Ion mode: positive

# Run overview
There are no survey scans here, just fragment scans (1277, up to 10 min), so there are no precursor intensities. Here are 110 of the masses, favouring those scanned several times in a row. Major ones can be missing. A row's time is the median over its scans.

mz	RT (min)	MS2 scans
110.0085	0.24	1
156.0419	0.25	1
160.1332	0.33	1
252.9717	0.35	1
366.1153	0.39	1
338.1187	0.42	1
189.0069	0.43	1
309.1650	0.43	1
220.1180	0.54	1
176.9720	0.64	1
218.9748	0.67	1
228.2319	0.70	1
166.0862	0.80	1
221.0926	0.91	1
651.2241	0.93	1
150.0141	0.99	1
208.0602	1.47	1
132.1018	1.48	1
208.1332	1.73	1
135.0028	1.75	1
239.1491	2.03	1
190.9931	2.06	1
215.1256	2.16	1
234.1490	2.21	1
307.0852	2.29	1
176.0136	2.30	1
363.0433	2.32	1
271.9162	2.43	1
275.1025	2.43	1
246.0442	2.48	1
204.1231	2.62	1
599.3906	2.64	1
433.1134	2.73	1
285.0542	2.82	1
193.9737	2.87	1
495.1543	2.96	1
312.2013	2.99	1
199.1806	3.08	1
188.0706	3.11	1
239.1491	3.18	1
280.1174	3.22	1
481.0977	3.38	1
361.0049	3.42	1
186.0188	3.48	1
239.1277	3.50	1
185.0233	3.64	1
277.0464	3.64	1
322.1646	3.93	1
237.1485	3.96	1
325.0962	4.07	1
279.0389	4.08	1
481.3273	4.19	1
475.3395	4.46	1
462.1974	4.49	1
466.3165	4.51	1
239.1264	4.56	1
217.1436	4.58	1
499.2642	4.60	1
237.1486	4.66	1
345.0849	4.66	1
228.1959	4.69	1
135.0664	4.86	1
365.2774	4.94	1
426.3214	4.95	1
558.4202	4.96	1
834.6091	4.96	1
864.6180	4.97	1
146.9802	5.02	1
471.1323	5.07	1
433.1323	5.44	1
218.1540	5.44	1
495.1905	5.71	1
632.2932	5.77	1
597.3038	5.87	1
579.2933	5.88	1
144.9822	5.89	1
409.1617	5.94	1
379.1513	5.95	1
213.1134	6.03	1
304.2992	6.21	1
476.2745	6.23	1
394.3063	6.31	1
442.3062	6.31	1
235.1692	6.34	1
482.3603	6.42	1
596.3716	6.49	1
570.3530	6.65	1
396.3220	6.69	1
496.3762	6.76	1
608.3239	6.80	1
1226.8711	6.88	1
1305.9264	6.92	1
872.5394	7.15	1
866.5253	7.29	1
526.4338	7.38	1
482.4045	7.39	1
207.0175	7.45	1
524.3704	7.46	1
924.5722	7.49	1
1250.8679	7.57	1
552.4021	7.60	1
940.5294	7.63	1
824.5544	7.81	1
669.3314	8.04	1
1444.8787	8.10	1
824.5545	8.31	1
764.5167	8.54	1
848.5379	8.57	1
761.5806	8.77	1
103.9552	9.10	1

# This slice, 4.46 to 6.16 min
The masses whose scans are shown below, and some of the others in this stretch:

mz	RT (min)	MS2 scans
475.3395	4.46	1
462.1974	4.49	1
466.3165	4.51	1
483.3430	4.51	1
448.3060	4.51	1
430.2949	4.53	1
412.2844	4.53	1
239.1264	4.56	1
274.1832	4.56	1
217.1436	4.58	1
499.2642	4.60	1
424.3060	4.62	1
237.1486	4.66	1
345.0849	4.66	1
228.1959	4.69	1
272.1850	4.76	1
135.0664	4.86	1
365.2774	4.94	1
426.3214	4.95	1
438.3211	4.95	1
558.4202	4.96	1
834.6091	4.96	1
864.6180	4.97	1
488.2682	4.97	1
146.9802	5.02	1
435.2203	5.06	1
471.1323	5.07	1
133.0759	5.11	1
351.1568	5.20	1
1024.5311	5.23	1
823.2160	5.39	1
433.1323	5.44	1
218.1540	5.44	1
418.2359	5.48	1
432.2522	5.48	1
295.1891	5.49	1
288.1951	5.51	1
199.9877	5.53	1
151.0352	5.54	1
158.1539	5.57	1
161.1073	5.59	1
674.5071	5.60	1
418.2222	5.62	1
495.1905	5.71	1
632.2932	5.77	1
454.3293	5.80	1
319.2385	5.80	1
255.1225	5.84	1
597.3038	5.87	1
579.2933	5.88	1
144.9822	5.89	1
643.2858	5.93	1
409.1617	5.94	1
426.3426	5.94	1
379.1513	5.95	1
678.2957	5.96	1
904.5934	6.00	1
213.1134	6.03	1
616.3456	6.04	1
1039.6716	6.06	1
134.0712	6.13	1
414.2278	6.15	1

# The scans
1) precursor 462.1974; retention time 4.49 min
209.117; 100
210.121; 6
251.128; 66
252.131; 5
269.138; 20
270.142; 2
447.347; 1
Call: C20H32NO11+; most likely C20H28O11 as [M+NH4]+. No structure assigned.
Assigned peaks: 269.138 = C14H21O5+ | 251.128 = C14H19O4+ | 209.117 = C12H17O3+

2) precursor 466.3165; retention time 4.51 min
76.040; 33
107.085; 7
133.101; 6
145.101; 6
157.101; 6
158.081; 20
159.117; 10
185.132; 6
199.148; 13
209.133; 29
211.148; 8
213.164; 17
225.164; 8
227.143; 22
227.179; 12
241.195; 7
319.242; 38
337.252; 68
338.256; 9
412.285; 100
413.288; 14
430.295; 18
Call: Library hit: glycocholic acid; C26H43NO6; [M+H]+; CC(CCC(=O)NCC(=O)O)C1CCC2C3C(O)CC4CC(O)CCC4(C)C3CC(O)C12C. Compound class: Lipids and lipid-like molecules / Steroids and steroid derivatives.
Assigned peaks: 430.295 = C26H40NO4+ (loss of 2 H2O) | 412.285 = C26H38NO3+ (loss of 3 H2O) | 337.252 = C24H33O+ | 319.242 = C24H31+ | 241.195 = C18H25+ | 227.179 = C17H23+ | 227.143 = C16H19O+ | 225.164 = C17H21+ | 213.164 = C16H21+ | 211.148 = C16H19+ | 209.133 = C16H17+ | 199.148 = C15H19+ | 185.132 = C14H17+ | 159.117 = C12H15+ | 158.081 = C7H12NO3+ (piece *C(C)CCC(=O)NCC(=O)O) | 157.101 = C12H13+ | 145.101 = C11H13+ | 133.101 = C10H13+ | 107.085 = C8H11+ | 76.040 = C2H6NO2+

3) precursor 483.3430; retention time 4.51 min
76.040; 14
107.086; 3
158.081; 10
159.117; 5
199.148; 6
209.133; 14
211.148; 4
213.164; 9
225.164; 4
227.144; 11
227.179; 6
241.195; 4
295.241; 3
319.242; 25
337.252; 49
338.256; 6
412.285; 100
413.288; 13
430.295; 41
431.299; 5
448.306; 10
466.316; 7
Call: Elutes with scan 2, and together they fit one molecule, C26H43NO6, as [M+H]+ there and [M+NH4]+ here. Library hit: glycocholic acid; C26H43NO6; [M+NH4]+; CC(CCC(=O)NCC(=O)O)C1CCC2C3C(O)CC4CC(O)CCC4(C)C3CC(O)C12C.
Assigned peaks: 430.295 = C26H40NO4+ (loss of 2 H2O + NH3) | 412.285 = C26H38NO3+ | 337.252 = C24H33O+ | 319.242 = C24H31+ | 241.195 = C18H25+ | 227.179 = C17H23+ | 227.144 = C16H19O+ | 225.164 = C17H21+ | 213.164 = C16H21+ | 211.148 = C16H19+ | 209.133 = C16H17+ | 199.148 = C15H19+ | 159.117 = C12H15+ | 158.081 = C7H12NO3+ (piece *C(C)CCC(=O)NCC(=O)O) | 107.086 = C8H11+ | 76.040 = C2H6NO2+

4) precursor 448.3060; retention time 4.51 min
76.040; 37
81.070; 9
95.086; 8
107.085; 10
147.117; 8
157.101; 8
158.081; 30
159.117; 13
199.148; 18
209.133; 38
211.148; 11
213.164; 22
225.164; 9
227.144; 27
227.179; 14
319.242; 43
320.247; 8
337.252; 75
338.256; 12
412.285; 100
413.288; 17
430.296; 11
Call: Elutes with scan 2, and the two masses fit one molecule, C26H43NO6, as [M+H]+ there and [M+H-H2O]+ here. glycocholic acid, C26H43NO6, [M+H-H2O]+, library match (level 2). SMILES CC(CCC(=O)NCC(=O)O)C1CCC2C3C(O)CC4CC(O)CCC4(C)C3CC(O)C12C. Class: Lipids and lipid-like molecules / Steroids and steroid derivatives.
Assigned peaks: 430.296 = C26H40NO4+ (loss of H2O) | 412.285 = C26H38NO3+ (loss of 2 H2O) | 337.252 = C24H33O+ | 319.242 = C24H31+ | 227.179 = C17H23+ | 227.144 = C16H19O+ | 225.164 = C17H21+ | 213.164 = C16H21+ | 211.148 = C16H19+ | 209.133 = C16H17+ | 199.148 = C15H19+ | 159.117 = C12H15+ | 158.081 = C7H12NO3+ (piece *C(C)CCC(=O)NCC(=O)O) | 157.101 = C12H13+ | 147.117 = C11H15+ | 107.085 = C8H11+ | 95.086 = C7H11+ | 81.070 = C6H9+ | 76.040 = C2H6NO2+

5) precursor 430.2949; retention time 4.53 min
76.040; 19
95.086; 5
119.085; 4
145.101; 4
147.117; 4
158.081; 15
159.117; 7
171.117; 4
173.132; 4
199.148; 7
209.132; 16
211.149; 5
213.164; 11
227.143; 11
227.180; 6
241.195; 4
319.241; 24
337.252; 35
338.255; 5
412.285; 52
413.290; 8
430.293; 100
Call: Elutes with scan 2, and the two masses fit one molecule, C26H43NO6, as [M+H]+ there and [M+H-2H2O]+ here. So this ion is probably C26H40NO4+.
Assigned peaks: 430.293 = C26H40NO4+ (precursor) | 412.285 = C26H38NO3+ (loss of H2O) | 337.252 = C24H33O+ (loss of C2H7NO3) | 319.241 = C24H31+ | 241.195 = C18H25+ | 227.180 = C17H23+ | 227.143 = C16H19O+ | 213.164 = C16H21+ | 211.149 = C16H19+ | 209.132 = C16H17+ | 199.148 = C15H19+ | 173.132 = C13H17+ | 171.117 = C13H15+ | 159.117 = C12H15+ | 158.081 = C7H12NO3+ | 147.117 = C11H15+ | 145.101 = C11H13+ | 119.085 = C9H11+ | 95.086 = C7H11+ | 76.040 = C2H6NO2+

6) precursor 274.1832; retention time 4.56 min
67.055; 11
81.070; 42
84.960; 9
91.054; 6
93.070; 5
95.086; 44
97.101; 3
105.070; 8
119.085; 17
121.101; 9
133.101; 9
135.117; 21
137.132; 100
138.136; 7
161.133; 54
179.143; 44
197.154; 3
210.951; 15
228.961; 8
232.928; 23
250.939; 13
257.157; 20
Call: Ion formula C14H28NO2S+; adduct and structure open.
Assigned peaks: 257.157 = C14H25O2S+ (loss of NH3) | 179.143 = C12H19O+ | 161.133 = C12H17+ | 137.132 = C10H17+ | 135.117 = C10H15+ | 133.101 = C10H13+ | 121.101 = C9H13+ | 119.085 = C9H11+ | 105.070 = C8H9+ | 95.086 = C7H11+ | 93.070 = C7H9+ | 91.054 = C7H7+ | 81.070 = C6H9+ | 67.055 = C5H7+

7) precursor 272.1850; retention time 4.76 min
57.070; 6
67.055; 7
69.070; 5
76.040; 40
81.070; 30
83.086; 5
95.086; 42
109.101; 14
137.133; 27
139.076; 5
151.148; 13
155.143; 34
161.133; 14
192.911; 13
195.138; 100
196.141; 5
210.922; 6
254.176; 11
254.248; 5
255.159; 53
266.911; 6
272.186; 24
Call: Ion formula C14H26NO4+; adduct and structure open.
Assigned peaks: 272.186 = C14H26NO4+ (precursor) | 255.159 = C14H23O4+ (loss of NH3) | 254.176 = C14H24NO3+ (loss of H2O) | 195.138 = C12H19O2+ (loss of C2H7NO2) | 161.133 = C12H17+ | 155.143 = C10H19O+ | 151.148 = C11H19+ | 139.076 = C8H11O2+ | 137.133 = C10H17+ | 109.101 = C8H13+ | 95.086 = C7H11+ | 83.086 = C6H11+ | 81.070 = C6H9+ | 76.040 = C2H6NO2+ | 69.070 = C5H9+ | 67.055 = C5H7+ | 57.070 = C4H9+

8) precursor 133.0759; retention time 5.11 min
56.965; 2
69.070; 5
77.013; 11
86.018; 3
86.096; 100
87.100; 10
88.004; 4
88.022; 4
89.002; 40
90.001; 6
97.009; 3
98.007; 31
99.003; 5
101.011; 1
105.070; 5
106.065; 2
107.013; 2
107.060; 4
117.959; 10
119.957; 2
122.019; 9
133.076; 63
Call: Tentative composition C8H9N2+. This spectrum alone may not be enough to confirm it. Much of the strong signal is not assigned to this ion.

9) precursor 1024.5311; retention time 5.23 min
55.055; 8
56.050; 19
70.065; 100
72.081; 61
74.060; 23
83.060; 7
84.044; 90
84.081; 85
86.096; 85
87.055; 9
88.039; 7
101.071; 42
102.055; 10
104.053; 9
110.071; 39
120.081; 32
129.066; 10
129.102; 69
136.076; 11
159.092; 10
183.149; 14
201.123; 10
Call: Fragments with one fitting formula: 159.092 C10H11N2+, 136.076 C8H10NO+, 129.102 C6H13N2O+, 129.066 C5H9N2O2+, 120.081 C8H10N+, 110.071 C5H8N3+, 102.055 C4H8NO2+, 101.071 C4H9N2O+, 88.039 C3H6NO2+, 87.055 C3H7N2O+, 86.096 C5H12N+, 84.081 C5H10N+, 84.044 C4H6NO+, 83.060 C4H7N2+, 74.060 C3H8NO+, 72.081 C4H10N+, 70.065 C4H8N+, 56.050 C3H6N+, 55.055 C4H7+. Often a marker: 120.081 (phenylalanine immonium), 110.071 (histidine immonium), 86.096 (leucine or isoleucine immonium); isomers are possible.

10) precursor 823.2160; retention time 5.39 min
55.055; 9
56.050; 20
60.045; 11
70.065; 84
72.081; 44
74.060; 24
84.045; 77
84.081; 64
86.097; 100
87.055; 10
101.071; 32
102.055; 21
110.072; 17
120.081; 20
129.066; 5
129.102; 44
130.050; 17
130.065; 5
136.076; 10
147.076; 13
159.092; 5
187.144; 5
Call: Fragments with one fitting formula: 159.092 C10H11N2+, 147.076 C5H11N2O3+, 136.076 C8H10NO+, 130.065 C9H8N+, 130.050 C5H8NO3+, 129.102 C6H13N2O+, 120.081 C8H10N+, 110.072 C5H8N3+, 102.055 C4H8NO2+, 101.071 C4H9N2O+, 87.055 C3H7N2O+, 86.097 C5H12N+, 84.081 C5H10N+, 84.045 C4H6NO+, 74.060 C3H8NO+, 72.081 C4H10N+, 70.065 C4H8N+, 60.045 C2H6NO+, 56.050 C3H6N+, 55.055 C4H7+. Often a marker: 120.081 (phenylalanine immonium), 110.072 (histidine immonium), 84.081 (lysine or pipecolate immonium); isomers are possible.

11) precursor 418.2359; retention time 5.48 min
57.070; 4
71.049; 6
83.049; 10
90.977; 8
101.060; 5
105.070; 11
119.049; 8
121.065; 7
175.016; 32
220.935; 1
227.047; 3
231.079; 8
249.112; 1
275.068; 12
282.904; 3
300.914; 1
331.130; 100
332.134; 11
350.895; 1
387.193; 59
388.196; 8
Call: Losses from the precursor: CH5N to 387.193. Fragments with one fitting formula: 121.065 C8H9O+, 105.070 C8H9+, 83.049 C5H7O+, 71.049 C4H7O+. Candidate ion formulas, none certain: C20H37NO6P+, score 0.40.

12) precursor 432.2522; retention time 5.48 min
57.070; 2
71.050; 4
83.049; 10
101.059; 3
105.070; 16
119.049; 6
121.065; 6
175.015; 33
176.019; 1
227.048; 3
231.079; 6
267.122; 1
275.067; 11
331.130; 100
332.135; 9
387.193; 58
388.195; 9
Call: Fragments with one fitting formula: 121.065 C8H9O+, 105.070 C8H9+, 83.049 C5H7O+.

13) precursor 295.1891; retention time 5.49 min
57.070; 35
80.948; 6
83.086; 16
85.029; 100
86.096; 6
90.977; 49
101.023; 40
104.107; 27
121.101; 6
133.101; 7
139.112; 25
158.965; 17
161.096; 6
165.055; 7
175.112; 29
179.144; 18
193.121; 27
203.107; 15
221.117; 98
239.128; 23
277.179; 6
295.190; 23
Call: C17H27O4+; most likely C17H26O4 as [M+H]+. No structure assigned.
Assigned peaks: 295.190 = C17H27O4+ (precursor) | 239.128 = C13H19O4+ (loss of C4H8) | 221.117 = C13H17O3+ (loss of C4H10O) | 193.121 = C12H17O2+ | 179.144 = C12H19O+ | 175.112 = C12H15O+ | 165.055 = C9H9O3+ | 161.096 = C11H13O+ | 139.112 = C9H15O+ | 133.101 = C10H13+ | 121.101 = C9H13+ | 101.023 = C4H5O3+ | 85.029 = C4H5O2+ | 83.086 = C6H11+ | 57.070 = C4H9+

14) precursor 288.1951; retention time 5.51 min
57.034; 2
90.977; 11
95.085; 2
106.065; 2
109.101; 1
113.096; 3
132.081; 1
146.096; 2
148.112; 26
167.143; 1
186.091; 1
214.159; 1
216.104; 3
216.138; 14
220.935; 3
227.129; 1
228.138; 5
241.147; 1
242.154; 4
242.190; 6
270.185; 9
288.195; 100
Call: Losses from the precursor: H2O to 270.185, CH2O2 to 242.190, C2H6O to 242.154. Fragments with one fitting formula: 167.143 C11H19O+, 148.112 C10H14N+, 146.096 C10H12N+, 132.081 C9H10N+, 113.096 C7H13O+, 106.065 C7H8N+, 95.085 C7H11+, 57.034 C3H5O+.

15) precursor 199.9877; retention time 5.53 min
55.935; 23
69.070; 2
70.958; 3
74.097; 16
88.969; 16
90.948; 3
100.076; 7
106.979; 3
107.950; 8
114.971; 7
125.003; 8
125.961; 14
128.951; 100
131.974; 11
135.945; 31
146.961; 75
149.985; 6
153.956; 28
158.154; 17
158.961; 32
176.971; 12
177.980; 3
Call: Reads as inorganic or metal-containing ion.

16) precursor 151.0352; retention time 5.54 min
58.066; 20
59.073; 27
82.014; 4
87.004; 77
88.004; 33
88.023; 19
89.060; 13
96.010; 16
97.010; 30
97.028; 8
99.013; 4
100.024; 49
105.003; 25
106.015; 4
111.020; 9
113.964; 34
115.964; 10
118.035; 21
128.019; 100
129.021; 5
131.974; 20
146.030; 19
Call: Reads as magnesium adduct ion (MgC5H7N2O2+).

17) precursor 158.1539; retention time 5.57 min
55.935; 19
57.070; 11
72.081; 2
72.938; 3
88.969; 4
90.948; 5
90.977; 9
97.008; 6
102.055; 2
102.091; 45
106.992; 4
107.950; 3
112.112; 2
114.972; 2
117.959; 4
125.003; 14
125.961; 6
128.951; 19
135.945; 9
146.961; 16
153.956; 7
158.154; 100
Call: C9H20NO+; most likely C9H19NO as [M+H]+. No structure assigned.

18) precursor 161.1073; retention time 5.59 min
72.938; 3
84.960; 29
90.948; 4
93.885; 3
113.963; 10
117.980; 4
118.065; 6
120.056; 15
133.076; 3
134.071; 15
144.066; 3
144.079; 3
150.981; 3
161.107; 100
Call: Tentative composition C10H13N2+. This spectrum alone may not be enough to confirm it.

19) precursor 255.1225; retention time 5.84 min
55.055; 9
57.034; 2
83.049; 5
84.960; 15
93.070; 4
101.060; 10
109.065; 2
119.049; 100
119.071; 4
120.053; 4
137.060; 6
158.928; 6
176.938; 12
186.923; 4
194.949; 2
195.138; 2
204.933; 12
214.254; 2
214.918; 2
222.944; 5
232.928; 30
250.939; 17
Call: C13H19O5+; most likely C13H18O5 as [M+H]+. No structure assigned. Class: Benzene and substituted derivatives.
Assigned peaks: 137.060 = C8H9O2+ | 119.049 = C8H7O+ | 101.060 = C5H9O2+ | 93.070 = C7H9+ | 83.049 = C5H7O+ | 55.055 = C4H7+
Structure candidates for C13H18O5 [M+H]+, most likely first: [3-hydroxy-2,2-bis(hydroxymethyl)propyl] 4-methylbenzoate, Cc1ccc(C(=O)OCC(CO)(CO)CO)cc1: 0.38 | something else: 0.62

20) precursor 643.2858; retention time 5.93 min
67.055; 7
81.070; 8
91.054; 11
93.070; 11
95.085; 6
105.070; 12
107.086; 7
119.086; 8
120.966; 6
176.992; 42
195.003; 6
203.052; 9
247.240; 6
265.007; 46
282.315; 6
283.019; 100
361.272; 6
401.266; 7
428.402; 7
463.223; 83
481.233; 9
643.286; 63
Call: Lipid LPI 20:4 (C29H49O12P, [M+Na]+); chains and positions are not fixed.
Assigned peaks: 643.286 = C29H49NaO12P+ (precursor) | 481.233 = C23H39NaO7P+ | 463.223 = C23H37NaO6P+ | 361.272 = C21H38NaO3+ | 283.019 = C6H13NaO9P+ | 203.052 = C6H12NaO6+ | 195.003 = C3H9NaO6P+ | 176.992 = C3H7NaO5P+ | 119.086 = C9H11+ | 107.086 = C8H11+ | 105.070 = C8H9+ | 95.085 = C7H11+ | 93.070 = C7H9+ | 91.054 = C7H7+ | 81.070 = C6H9+ | 67.055 = C5H7+

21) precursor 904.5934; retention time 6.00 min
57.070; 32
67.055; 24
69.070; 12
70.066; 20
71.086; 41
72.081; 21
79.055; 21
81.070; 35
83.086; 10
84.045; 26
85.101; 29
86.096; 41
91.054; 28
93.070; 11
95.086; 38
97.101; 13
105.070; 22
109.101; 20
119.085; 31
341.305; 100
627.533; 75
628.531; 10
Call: Fragments with one fitting formula: 119.085 C9H11+, 109.101 C8H13+, 105.070 C8H9+, 97.101 C7H13+, 95.086 C7H11+, 93.070 C7H9+, 91.054 C7H7+, 86.096 C5H12N+, 85.101 C6H13+, 84.045 C4H6NO+, 83.086 C6H11+, 81.070 C6H9+, 79.055 C6H7+, 72.081 C4H10N+, 71.086 C5H11+, 70.066 C4H8N+, 69.070 C5H9+, 67.055 C5H7+, 57.070 C4H9+. Often a marker: 91.054 (benzyl or tropylium), 86.096 (leucine or isoleucine immonium), 84.045 (glutamate or glutamine fragment); isomers are possible.

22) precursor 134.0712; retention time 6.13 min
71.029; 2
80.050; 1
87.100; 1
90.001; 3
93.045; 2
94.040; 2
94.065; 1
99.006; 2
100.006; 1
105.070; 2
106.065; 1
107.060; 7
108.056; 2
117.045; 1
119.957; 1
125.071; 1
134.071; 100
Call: Ion formula C7H8N3+; adduct and structure open.
Assigned peaks: 134.071 = C7H8N3+ (precursor) | 117.045 = C7H5N2+ (loss of NH3) | 108.056 = C5H6N3+ (loss of C2H2) | 107.060 = C6H7N2+ (loss of HCN) | 94.065 = C6H8N+ (loss of CN2) | 94.040 = C4H4N3+ (loss of C3H4) | 93.045 = C5H5N2+ (loss of C2H3N) | 80.050 = C5H6N+ (loss of C2H2N2)

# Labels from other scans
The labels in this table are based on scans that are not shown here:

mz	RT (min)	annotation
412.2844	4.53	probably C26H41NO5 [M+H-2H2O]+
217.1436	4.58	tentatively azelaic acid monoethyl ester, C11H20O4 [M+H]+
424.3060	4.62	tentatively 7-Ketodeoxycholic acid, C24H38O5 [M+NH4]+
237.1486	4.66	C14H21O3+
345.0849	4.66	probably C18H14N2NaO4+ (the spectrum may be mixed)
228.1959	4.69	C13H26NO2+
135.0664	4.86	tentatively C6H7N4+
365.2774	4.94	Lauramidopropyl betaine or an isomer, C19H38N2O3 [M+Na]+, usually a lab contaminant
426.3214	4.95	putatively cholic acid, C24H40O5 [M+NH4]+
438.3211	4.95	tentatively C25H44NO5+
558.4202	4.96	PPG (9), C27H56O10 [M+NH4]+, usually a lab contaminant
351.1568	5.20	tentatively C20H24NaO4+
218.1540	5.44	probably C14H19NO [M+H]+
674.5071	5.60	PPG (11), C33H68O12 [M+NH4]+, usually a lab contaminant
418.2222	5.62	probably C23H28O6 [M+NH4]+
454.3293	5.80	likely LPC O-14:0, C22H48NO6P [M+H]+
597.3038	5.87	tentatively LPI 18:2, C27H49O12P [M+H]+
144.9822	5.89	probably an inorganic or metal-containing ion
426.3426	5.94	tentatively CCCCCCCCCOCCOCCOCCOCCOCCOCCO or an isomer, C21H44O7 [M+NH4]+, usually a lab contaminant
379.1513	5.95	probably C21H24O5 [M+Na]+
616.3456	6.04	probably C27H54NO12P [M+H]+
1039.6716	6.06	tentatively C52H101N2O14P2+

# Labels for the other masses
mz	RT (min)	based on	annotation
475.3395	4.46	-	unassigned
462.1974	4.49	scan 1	probably C20H28O11 [M+NH4]+
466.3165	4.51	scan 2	putatively glycocholic acid, C26H43NO6 [M+H]+
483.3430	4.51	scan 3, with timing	probably [M+NH4]+ of the molecule that gives 466.3165 (putatively glycocholic acid)
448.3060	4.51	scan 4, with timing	probably [M+H-H2O]+ of the molecule that gives 466.3165 (putatively glycocholic acid)
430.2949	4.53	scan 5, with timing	probably [M+H-2H2O]+ of the molecule that gives 466.3165 (putatively glycocholic acid)
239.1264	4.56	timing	probably [M+Na]+ of the molecule that gives 217.1436 (tentatively azelaic acid monoethyl ester)
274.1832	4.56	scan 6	C14H28NO2S+
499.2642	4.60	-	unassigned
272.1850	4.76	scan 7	C14H26NO4+
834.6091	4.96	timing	probably [2M+NH4]+ of the molecule that gives 426.3214 (putatively cholic acid)
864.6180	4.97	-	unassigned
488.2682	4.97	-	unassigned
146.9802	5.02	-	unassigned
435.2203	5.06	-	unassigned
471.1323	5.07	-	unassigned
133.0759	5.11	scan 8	tentatively C8H9N2+ (the spectrum may be mixed)
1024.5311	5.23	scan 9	unassigned
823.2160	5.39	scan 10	unassigned
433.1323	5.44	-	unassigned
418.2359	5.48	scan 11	unassigned
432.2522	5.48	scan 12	unassigned
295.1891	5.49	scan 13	probably C17H26O4 [M+H]+
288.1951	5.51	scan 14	unassigned
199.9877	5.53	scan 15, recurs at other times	probably an inorganic or metal-containing ion (perhaps background, or a peak's tail)
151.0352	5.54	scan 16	probably a magnesium adduct ion
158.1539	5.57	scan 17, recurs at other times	probably C9H19NO [M+H]+ (perhaps background, or a peak's tail)
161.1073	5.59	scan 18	tentatively C10H13N2+
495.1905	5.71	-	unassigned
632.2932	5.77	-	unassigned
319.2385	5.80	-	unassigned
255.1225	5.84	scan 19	probably C13H18O5 [M+H]+
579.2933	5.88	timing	probably [M+H-H2O]+ of the molecule that gives 597.3038 (tentatively LPI 18:2)
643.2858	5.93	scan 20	LPI 20:4, C29H49O12P [M+Na]+
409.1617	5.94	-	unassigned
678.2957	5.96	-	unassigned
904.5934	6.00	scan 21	unassigned
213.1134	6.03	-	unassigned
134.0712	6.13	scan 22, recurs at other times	C7H8N3+ (perhaps background, or a peak's tail)
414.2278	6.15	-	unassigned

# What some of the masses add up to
- At 4.51 min, 4 masses probably come from one molecule, putatively glycocholic acid (C26H43NO6): 466.3165 [M+H]+, 483.3430 [M+NH4]+, 448.3060 [M+H-H2O]+ and 430.2949 [M+H-2H2O]+.
- At 4.58 min, 2 masses probably come from one molecule, tentatively azelaic acid monoethyl ester (C11H20O4): 217.1436 [M+H]+ and 239.1264 [M+Na]+.
- At 4.95 min, 2 masses probably come from one molecule, putatively cholic acid (C24H40O5): 426.3214 [M+NH4]+ and 834.6091 [2M+NH4]+.
- At 5.87 min, 2 masses probably come from one molecule, tentatively LPI 18:2 (C27H49O12P): 597.3038 [M+H]+ and 579.2933 [M+H-H2O]+.